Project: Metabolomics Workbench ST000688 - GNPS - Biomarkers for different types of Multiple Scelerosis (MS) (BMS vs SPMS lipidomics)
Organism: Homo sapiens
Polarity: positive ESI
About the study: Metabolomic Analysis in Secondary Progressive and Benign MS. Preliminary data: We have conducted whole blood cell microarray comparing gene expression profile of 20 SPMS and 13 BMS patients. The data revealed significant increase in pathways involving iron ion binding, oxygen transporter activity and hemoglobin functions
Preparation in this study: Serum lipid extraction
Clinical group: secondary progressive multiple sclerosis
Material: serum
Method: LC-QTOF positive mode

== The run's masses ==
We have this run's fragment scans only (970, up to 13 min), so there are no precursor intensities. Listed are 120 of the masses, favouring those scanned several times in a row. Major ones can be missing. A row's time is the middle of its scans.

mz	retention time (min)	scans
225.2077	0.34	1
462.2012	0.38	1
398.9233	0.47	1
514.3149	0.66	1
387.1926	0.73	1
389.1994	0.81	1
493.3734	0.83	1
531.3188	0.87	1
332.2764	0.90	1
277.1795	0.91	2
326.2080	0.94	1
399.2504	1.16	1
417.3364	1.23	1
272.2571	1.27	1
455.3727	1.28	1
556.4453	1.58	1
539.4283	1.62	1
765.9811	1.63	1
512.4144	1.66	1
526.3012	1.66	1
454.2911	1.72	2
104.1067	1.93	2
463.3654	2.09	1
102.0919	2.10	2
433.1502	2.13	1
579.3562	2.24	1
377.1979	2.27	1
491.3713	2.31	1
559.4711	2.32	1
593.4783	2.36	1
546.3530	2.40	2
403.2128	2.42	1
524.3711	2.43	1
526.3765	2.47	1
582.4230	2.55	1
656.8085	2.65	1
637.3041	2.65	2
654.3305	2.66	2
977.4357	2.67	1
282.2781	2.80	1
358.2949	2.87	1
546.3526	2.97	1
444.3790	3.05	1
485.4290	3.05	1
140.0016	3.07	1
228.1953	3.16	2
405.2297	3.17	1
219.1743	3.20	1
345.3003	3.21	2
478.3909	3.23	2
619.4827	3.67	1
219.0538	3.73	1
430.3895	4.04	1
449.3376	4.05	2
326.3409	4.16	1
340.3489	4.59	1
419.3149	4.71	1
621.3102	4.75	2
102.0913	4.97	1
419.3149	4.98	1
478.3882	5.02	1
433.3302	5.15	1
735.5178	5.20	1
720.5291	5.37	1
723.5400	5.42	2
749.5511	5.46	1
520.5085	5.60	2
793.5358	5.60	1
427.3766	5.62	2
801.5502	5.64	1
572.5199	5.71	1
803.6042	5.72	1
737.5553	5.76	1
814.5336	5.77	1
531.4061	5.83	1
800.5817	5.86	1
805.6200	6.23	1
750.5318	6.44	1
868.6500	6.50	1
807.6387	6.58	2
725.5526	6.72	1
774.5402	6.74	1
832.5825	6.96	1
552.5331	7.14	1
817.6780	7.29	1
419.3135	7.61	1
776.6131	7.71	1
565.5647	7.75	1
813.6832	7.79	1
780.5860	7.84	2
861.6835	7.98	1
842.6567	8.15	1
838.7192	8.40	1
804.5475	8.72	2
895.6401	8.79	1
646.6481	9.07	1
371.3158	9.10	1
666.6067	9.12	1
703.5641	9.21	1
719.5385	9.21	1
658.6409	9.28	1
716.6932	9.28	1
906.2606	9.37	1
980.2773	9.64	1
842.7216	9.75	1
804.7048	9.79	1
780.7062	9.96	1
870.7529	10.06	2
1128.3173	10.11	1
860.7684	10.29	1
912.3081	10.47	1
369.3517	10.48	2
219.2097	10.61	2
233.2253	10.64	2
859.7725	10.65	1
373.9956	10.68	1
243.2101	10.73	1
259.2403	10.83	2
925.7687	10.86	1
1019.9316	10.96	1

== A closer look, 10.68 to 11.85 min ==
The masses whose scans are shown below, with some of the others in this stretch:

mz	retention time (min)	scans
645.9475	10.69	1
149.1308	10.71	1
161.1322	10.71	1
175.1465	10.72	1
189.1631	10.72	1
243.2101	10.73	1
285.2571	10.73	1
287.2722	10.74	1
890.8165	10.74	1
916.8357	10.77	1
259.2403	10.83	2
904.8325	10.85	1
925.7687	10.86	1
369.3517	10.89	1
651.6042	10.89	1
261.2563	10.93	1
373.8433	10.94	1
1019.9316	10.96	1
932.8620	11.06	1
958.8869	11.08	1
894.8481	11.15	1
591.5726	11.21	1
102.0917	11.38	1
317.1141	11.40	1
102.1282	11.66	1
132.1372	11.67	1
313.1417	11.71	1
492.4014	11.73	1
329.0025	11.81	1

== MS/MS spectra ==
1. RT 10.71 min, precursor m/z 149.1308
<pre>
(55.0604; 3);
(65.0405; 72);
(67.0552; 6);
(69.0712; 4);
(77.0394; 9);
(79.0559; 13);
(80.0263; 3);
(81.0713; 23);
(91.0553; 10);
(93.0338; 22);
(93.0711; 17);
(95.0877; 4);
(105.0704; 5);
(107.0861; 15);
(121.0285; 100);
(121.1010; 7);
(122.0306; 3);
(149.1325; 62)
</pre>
By mass alone: 121.1010 C9H13+.

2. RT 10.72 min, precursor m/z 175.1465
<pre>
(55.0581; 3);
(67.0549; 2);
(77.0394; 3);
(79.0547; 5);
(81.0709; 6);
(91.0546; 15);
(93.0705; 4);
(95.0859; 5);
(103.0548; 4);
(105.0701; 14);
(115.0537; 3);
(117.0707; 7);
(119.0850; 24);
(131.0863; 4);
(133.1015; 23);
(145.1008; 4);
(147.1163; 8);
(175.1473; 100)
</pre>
Composition C13H19+; not identified further.
Assigned peaks:
175.1473: precursor
147.1163: C11H15+ (loss of C2H4)
145.1008: C11H13+ (loss of C2H6)
133.1015: C10H13+ (loss of C3H6)
131.0863: C10H11+ (loss of C3H8)
119.0850: C9H11+ (loss of C4H8)
117.0707: C9H9+ (loss of C4H10)
105.0701: C8H9+ (loss of C5H10)
103.0548: C8H7+ (loss of C5H12)
95.0859: C7H11+ (loss of C6H8)
93.0705: C7H9+ (loss of C6H10)
91.0546: C7H7+ (loss of C6H12)
81.0709: C6H9+ (loss of C7H10)
79.0547: C6H7+ (loss of C7H12)
77.0394: C6H5+ (loss of C7H14)
67.0549: C5H7+ (loss of C8H12)

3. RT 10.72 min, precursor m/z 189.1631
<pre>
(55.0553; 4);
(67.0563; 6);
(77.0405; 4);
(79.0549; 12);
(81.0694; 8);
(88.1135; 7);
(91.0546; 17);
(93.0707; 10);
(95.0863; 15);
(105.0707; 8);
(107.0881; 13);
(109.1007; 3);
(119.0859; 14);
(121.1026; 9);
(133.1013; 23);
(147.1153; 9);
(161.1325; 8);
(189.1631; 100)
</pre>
Composition C14H21+; not identified further.
Assigned peaks:
189.1631: precursor
161.1325: C12H17+ (loss of C2H4)
133.1013: C10H13+ (loss of C4H8)
119.0859: C9H11+ (loss of C5H10)
109.1007: C8H13+ (loss of C6H8)
105.0707: C8H9+ (loss of C6H12)
95.0863: C7H11+ (loss of C7H10)
93.0707: C7H9+ (loss of C7H12)
91.0546: C7H7+ (loss of C7H14)
81.0694: C6H9+ (loss of C8H12)
79.0549: C6H7+ (loss of C8H14)
55.0553: C4H7+ (loss of C10H14)

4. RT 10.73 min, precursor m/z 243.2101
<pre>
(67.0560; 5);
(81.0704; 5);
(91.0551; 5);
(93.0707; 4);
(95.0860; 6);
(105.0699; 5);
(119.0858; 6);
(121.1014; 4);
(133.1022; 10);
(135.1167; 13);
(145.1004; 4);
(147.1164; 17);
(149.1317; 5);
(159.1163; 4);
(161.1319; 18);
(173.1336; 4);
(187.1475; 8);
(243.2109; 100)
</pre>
Composition C18H27+; not identified further.
Assigned peaks:
243.2109: precursor
187.1475: C14H19+ (loss of C4H8)
161.1319: C12H17+ (loss of C6H10)
159.1163: C12H15+ (loss of C6H12)
149.1317: C11H17+ (loss of C7H10)
147.1164: C11H15+ (loss of C7H12)
145.1004: C11H13+ (loss of C7H14)
135.1167: C10H15+ (loss of C8H12)
133.1022: C10H13+ (loss of C8H14)
121.1014: C9H13+ (loss of C9H14)
119.0858: C9H11+ (loss of C9H16)
105.0699: C8H9+ (loss of C10H18)
95.0860: C7H11+ (loss of C11H16)
93.0707: C7H9+ (loss of C11H18)
91.0551: C7H7+ (loss of C11H20)
81.0704: C6H9+ (loss of C12H18)

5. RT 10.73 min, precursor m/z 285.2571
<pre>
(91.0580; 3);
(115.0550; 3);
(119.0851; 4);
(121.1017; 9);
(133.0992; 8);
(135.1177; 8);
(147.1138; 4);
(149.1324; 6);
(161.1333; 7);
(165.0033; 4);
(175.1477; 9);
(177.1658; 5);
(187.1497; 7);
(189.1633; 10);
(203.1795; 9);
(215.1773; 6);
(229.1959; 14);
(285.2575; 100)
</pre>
Composition C21H33+; not identified further.
Assigned peaks:
285.2575: precursor
229.1959: C17H25+ (loss of C4H8)
203.1795: C15H23+ (loss of C6H10)
189.1633: C14H21+ (loss of C7H12)
175.1477: C13H19+ (loss of C8H14)
161.1333: C12H17+ (loss of C9H16)
149.1324: C11H17+ (loss of C10H16)
135.1177: C10H15+ (loss of C11H18)
121.1017: C9H13+ (loss of C12H20)
119.0851: C9H11+ (loss of C12H22)
115.0550: C9H7+ (loss of C12H26)

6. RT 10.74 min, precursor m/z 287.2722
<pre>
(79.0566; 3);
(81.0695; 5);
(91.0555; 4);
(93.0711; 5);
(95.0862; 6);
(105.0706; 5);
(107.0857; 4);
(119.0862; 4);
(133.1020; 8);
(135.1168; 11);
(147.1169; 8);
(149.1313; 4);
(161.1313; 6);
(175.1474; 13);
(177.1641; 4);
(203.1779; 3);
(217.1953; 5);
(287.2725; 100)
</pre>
Composition C21H35+; not identified further.
Assigned peaks:
287.2725: precursor
217.1953: C16H25+ (loss of C5H10)
203.1779: C15H23+ (loss of C6H12)
177.1641: C13H21+ (loss of C8H14)
175.1474: C13H19+ (loss of C8H16)
161.1313: C12H17+ (loss of C9H18)
149.1313: C11H17+ (loss of C10H18)
147.1169: C11H15+ (loss of C10H20)
135.1168: C10H15+ (loss of C11H20)
133.1020: C10H13+ (loss of C11H22)
119.0862: C9H11+ (loss of C12H24)
107.0857: C8H11+ (loss of C13H24)
105.0706: C8H9+ (loss of C13H26)
95.0862: C7H11+ (loss of C14H24)
81.0695: C6H9+

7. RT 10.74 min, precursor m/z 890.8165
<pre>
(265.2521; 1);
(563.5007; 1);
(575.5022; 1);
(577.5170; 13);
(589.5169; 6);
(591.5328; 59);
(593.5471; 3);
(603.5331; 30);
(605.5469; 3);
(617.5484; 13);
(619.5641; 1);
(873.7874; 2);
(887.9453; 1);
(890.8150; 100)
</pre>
[M+NH4]+ of TG 53:2, C56H104O6 (rule-based lipid annotation). Only the total of carbons and double bonds is known.
Assigned peaks:
890.8150: precursor
617.5484: C40H73O4+
605.5469: C39H73O4+
603.5331: C39H71O4+
593.5471: C38H73O4+
591.5328: C38H71O4+
589.5169: C38H69O4+
577.5170: C37H69O4+

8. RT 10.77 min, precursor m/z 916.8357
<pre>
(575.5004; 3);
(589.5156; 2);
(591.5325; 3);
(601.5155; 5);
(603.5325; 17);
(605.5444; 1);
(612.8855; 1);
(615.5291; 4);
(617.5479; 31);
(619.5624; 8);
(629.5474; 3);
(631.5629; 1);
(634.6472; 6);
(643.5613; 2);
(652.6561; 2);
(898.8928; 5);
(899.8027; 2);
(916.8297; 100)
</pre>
Lipid: TG 55:3 (C58H106O6, [M+NH4]+). Sum composition; the individual chains are not resolved.
Assigned peaks:
916.8297: precursor
899.8027: C58H107O6+ (loss of NH3)
652.6561: C42H86NO3+
643.5613: C42H75O4+
634.6472: C42H84NO2+
629.5474: C41H73O4+
619.5624: C40H75O4+
617.5479: C40H73O4+
603.5325: C39H71O4+
601.5155: C39H69O4+
591.5325: C38H71O4+
589.5156: C38H69O4+
575.5004: C37H67O4+

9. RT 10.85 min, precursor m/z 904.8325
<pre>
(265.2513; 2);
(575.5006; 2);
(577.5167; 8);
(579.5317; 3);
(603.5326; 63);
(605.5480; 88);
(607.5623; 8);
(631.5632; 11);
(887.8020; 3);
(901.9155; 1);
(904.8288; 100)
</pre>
[M+NH4]+ of TG 54:2, C57H106O6 (rule-based lipid annotation). Sum composition; the individual chains are not resolved.
Assigned peaks:
904.8288: precursor
631.5632: C41H75O4+
607.5623: C39H75O4+
605.5480: C39H73O4+
603.5326: C39H71O4+
577.5167: C37H69O4+

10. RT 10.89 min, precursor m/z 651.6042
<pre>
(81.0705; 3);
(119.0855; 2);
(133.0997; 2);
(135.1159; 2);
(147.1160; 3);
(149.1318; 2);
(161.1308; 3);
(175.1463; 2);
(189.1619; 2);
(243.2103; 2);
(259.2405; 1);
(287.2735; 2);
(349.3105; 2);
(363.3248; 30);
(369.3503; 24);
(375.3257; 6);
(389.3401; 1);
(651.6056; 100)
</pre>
A weak lead: CE 18:1, C45H78O2, [M+H]+.
Assigned peaks:
651.6056: precursor
389.3401: C26H45O2+
375.3257: C25H43O2+
369.3503: C27H45+
363.3248: C24H43O2+
349.3105: C23H41O2+
287.2735: C21H35+
259.2405: C19H31+
243.2103: C18H27+
149.1318: C11H17+
147.1160: C11H15+
135.1159: C10H15+
119.0855: C9H11+
81.0705: C6H9+

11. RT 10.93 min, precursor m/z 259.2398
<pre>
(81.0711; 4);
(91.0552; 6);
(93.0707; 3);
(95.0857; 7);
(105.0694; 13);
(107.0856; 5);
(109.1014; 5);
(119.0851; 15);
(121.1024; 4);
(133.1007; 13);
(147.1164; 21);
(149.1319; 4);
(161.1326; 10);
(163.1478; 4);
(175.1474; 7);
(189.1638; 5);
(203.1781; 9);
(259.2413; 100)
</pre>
Composition C19H31+; not identified further.
Assigned peaks:
259.2413: precursor
203.1781: C15H23+ (loss of C4H8)
189.1638: C14H21+ (loss of C5H10)
175.1474: C13H19+ (loss of C6H12)
163.1478: C12H19+ (loss of C7H12)
161.1326: C12H17+ (loss of C7H14)
149.1319: C11H17+ (loss of C8H14)
147.1164: C11H15+ (loss of C8H16)
133.1007: C10H13+ (loss of C9H18)
119.0851: C9H11+ (loss of C10H20)
109.1014: C8H13+ (loss of C11H18)
107.0856: C8H11+ (loss of C11H20)
105.0694: C8H9+ (loss of C11H22)
95.0857: C7H11+ (loss of C12H20)
93.0707: C7H9+ (loss of C12H22)
91.0552: C7H7+ (loss of C12H24)

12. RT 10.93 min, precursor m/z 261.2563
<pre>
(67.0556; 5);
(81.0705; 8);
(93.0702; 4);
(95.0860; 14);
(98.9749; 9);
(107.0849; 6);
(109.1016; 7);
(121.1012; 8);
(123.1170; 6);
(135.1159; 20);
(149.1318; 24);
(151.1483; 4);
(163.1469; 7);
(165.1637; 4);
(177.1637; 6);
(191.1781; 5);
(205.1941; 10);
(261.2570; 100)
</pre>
Ion formula probably C19H33+.
Assigned peaks:
261.2570: precursor
205.1941: C15H25+ (loss of C4H8)
191.1781: C14H23+ (loss of C5H10)
177.1637: C13H21+ (loss of C6H12)
165.1637: C12H21+ (loss of C7H12)
163.1469: C12H19+ (loss of C7H14)
151.1483: C11H19+ (loss of C8H14)
149.1318: C11H17+ (loss of C8H16)
135.1159: C10H15+ (loss of C9H18)
123.1170: C9H15+ (loss of C10H18)
121.1012: C9H13+ (loss of C10H20)
109.1016: C8H13+ (loss of C11H20)
107.0849: C8H11+ (loss of C11H22)
95.0860: C7H11+ (loss of C12H22)
93.0702: C7H9+ (loss of C12H24)
81.0705: C6H9+ (loss of C13H24)

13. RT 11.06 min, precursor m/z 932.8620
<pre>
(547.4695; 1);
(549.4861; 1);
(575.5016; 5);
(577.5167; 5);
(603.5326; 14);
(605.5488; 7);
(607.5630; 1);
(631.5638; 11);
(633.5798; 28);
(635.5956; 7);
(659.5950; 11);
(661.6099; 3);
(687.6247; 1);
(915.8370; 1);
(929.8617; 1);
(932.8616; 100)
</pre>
triacylglycerol; TG 56:2; C59H110O6; [M+NH4]+.
Assigned peaks:
932.8616: precursor
915.8370: C59H111O6+ (loss of NH3)
661.6099: C43H81O4+
659.5950: C43H79O4+
635.5956: C41H79O4+
633.5798: C41H77O4+
631.5638: C41H75O4+
605.5488: C39H73O4+
603.5326: C39H71O4+
577.5167: C37H69O4+
575.5016: C37H67O4+

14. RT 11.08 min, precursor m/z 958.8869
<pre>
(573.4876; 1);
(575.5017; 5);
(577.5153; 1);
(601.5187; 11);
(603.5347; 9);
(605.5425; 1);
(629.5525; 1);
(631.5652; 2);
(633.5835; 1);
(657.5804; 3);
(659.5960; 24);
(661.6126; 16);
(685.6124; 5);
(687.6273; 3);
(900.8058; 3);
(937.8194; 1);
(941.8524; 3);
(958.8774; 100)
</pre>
Ion formula probably C61H116NO6+.
Assigned peaks:
958.8774: precursor
941.8524: C61H113O6+ (loss of NH3)
900.8058: C57H106NO6+ (loss of C4H10)
687.6273: C45H83O4+
685.6124: C45H81O4+
661.6126: C43H81O4+
659.5960: C43H79O4+
657.5804: C43H77O4+
631.5652: C41H75O4+
629.5525: C41H73O4+
603.5347: C39H71O4+
601.5187: C39H69O4+
577.5153: C37H69O4+
575.5017: C37H67O4+
573.4876: C37H65O4+

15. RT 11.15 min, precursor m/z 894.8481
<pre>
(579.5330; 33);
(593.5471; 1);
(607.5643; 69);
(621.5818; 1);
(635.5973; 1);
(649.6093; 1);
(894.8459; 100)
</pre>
triacylglycerol; TG 53:0; C56H108O6; [M+NH4]+.
Assigned peaks:
894.8459: precursor
607.5643: C39H75O4+
579.5330: C37H71O4+

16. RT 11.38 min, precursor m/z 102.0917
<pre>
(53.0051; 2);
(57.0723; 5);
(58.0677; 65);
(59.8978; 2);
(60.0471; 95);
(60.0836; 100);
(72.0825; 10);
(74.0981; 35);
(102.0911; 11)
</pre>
Ion formula probably C5H12NO+. Some main peaks are unassigned, so the spectrum may be mixed.

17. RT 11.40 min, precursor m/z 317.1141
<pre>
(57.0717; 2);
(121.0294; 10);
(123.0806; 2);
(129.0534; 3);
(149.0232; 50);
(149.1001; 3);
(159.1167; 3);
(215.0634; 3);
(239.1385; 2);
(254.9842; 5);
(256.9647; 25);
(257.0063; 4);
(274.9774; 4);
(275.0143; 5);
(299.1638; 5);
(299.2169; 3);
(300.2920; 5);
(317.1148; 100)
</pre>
[M+K]+ of C16H22O4; a weak lead is Dibutyl phthalate, CCCCOC(=O)c1ccccc1C(=O)OCCCC or something close to it.
Assigned peaks:
317.1148: precursor
159.1167: C12H15+ (loss of C4H7KO4)
149.0232: C8H5O3+ (loss of C8H17KO)
123.0806: C8H11O+ (loss of C8H11KO3)
121.0294: C7H5O2+ (loss of C9H17KO2)

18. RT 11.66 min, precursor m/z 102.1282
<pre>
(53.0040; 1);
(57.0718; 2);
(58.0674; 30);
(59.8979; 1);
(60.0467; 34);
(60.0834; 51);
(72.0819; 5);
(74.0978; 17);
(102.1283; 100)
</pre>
Ion formula probably C6H16N+.

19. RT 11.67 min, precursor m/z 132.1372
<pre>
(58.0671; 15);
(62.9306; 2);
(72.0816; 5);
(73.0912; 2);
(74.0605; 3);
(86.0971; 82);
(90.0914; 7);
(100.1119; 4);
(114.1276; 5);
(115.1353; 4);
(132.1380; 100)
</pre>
Likely formula C7H17NO ([M+H]+, ion C7H18NO+). Class: Organonitrogen compounds.
Assigned peaks:
132.1380: precursor
114.1276: C7H16N+ (loss of H2O)
100.1119: C6H14N+ (loss of CH4O)
90.0914: C4H12NO+ (loss of C3H6)
86.0971: C5H12N+ (loss of C2H6O)
72.0816: C4H10N+ (loss of C3H8O)

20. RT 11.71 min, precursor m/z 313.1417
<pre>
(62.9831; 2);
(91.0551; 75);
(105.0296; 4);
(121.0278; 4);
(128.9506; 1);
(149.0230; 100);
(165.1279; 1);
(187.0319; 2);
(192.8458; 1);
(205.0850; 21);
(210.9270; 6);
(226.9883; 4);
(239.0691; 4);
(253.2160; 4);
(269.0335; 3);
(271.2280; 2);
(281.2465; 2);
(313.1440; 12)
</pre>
Likely Benzyl butyl phthalate, CCCCOC(=O)c1ccccc1C(=O)OCc1ccccc1 or a close isomer (C19H20O4, [M+H]+). Class: Benzene and substituted derivatives.
Structure candidates for C19H20O4 [M+H]+, most likely first:
Benzyl butyl phthalate, CCCCOC(=O)c1ccccc1C(=O)OCc1ccccc1 44%
none of these 56%
Assigned peaks:
313.1440: precursor
239.0691: C15H11O3+ (loss of C4H10O)
205.0850: C12H13O3+ (loss of C7H8O)
149.0230: C8H5O3+ (loss of C11H16O)
91.0551: C7H7+

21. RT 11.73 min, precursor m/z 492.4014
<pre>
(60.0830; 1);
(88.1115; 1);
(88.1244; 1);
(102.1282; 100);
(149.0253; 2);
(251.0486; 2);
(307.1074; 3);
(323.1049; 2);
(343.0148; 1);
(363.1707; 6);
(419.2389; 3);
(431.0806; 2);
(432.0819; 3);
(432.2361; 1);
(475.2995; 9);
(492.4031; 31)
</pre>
Ion formula probably C30H54NO4+. This scan alone may not settle the call.

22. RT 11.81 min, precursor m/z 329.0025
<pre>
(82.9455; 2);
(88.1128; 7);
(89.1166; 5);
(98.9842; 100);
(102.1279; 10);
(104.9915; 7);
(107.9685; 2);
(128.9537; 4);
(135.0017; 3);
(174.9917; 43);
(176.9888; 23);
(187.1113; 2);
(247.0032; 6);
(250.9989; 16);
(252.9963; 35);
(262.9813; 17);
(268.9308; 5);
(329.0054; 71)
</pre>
By mass alone: 102.1279 C6H16N+, 88.1128 C5H14N+.

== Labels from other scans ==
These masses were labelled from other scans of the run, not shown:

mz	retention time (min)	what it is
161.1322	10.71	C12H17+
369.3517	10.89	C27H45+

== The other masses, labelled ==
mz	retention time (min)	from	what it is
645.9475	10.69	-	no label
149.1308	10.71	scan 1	no label
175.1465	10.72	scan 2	C13H19+
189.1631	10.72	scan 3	C14H21+
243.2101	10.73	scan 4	C18H27+
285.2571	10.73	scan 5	C21H33+
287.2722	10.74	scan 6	C21H35+
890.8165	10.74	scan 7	TG 53:2, C56H104O6 [M+NH4]+
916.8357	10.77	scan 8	TG 55:3, C58H106O6 [M+NH4]+
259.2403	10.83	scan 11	C19H31+
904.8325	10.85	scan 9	TG 54:2, C57H106O6 [M+NH4]+
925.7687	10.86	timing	probably [M+K]+ of the molecule that gives 904.8325 (TG 54:2)
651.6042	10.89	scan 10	tentatively CE 18:1, C45H78O2 [M+H]+
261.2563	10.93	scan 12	tentatively C19H33+
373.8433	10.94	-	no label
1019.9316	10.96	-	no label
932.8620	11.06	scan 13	TG 56:2, C59H110O6 [M+NH4]+
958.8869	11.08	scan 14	tentatively C61H116NO6+
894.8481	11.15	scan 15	TG 53:0, C56H108O6 [M+NH4]+
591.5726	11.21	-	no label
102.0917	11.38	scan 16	tentatively C5H12NO+ (the spectrum may be mixed)
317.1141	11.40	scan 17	tentatively Dibutyl phthalate or an isomer, C16H22O4 [M+K]+, usually a lab contaminant
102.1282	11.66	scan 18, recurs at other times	tentatively C6H16N+ (perhaps background, or a peak's tail)
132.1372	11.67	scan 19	probably C7H17NO [M+H]+
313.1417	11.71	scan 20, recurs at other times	likely Benzyl butyl phthalate or an isomer, C19H20O4 [M+H]+, usually a lab contaminant (perhaps background, or a peak's tail)
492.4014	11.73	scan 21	tentatively C30H54NO4+
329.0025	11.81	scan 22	no label

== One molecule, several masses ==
- At 10.85 min, 2 masses probably come from one molecule, TG 54:2 (C57H106O6): 904.8325 [M+NH4]+ and 925.7687 [M+K]+.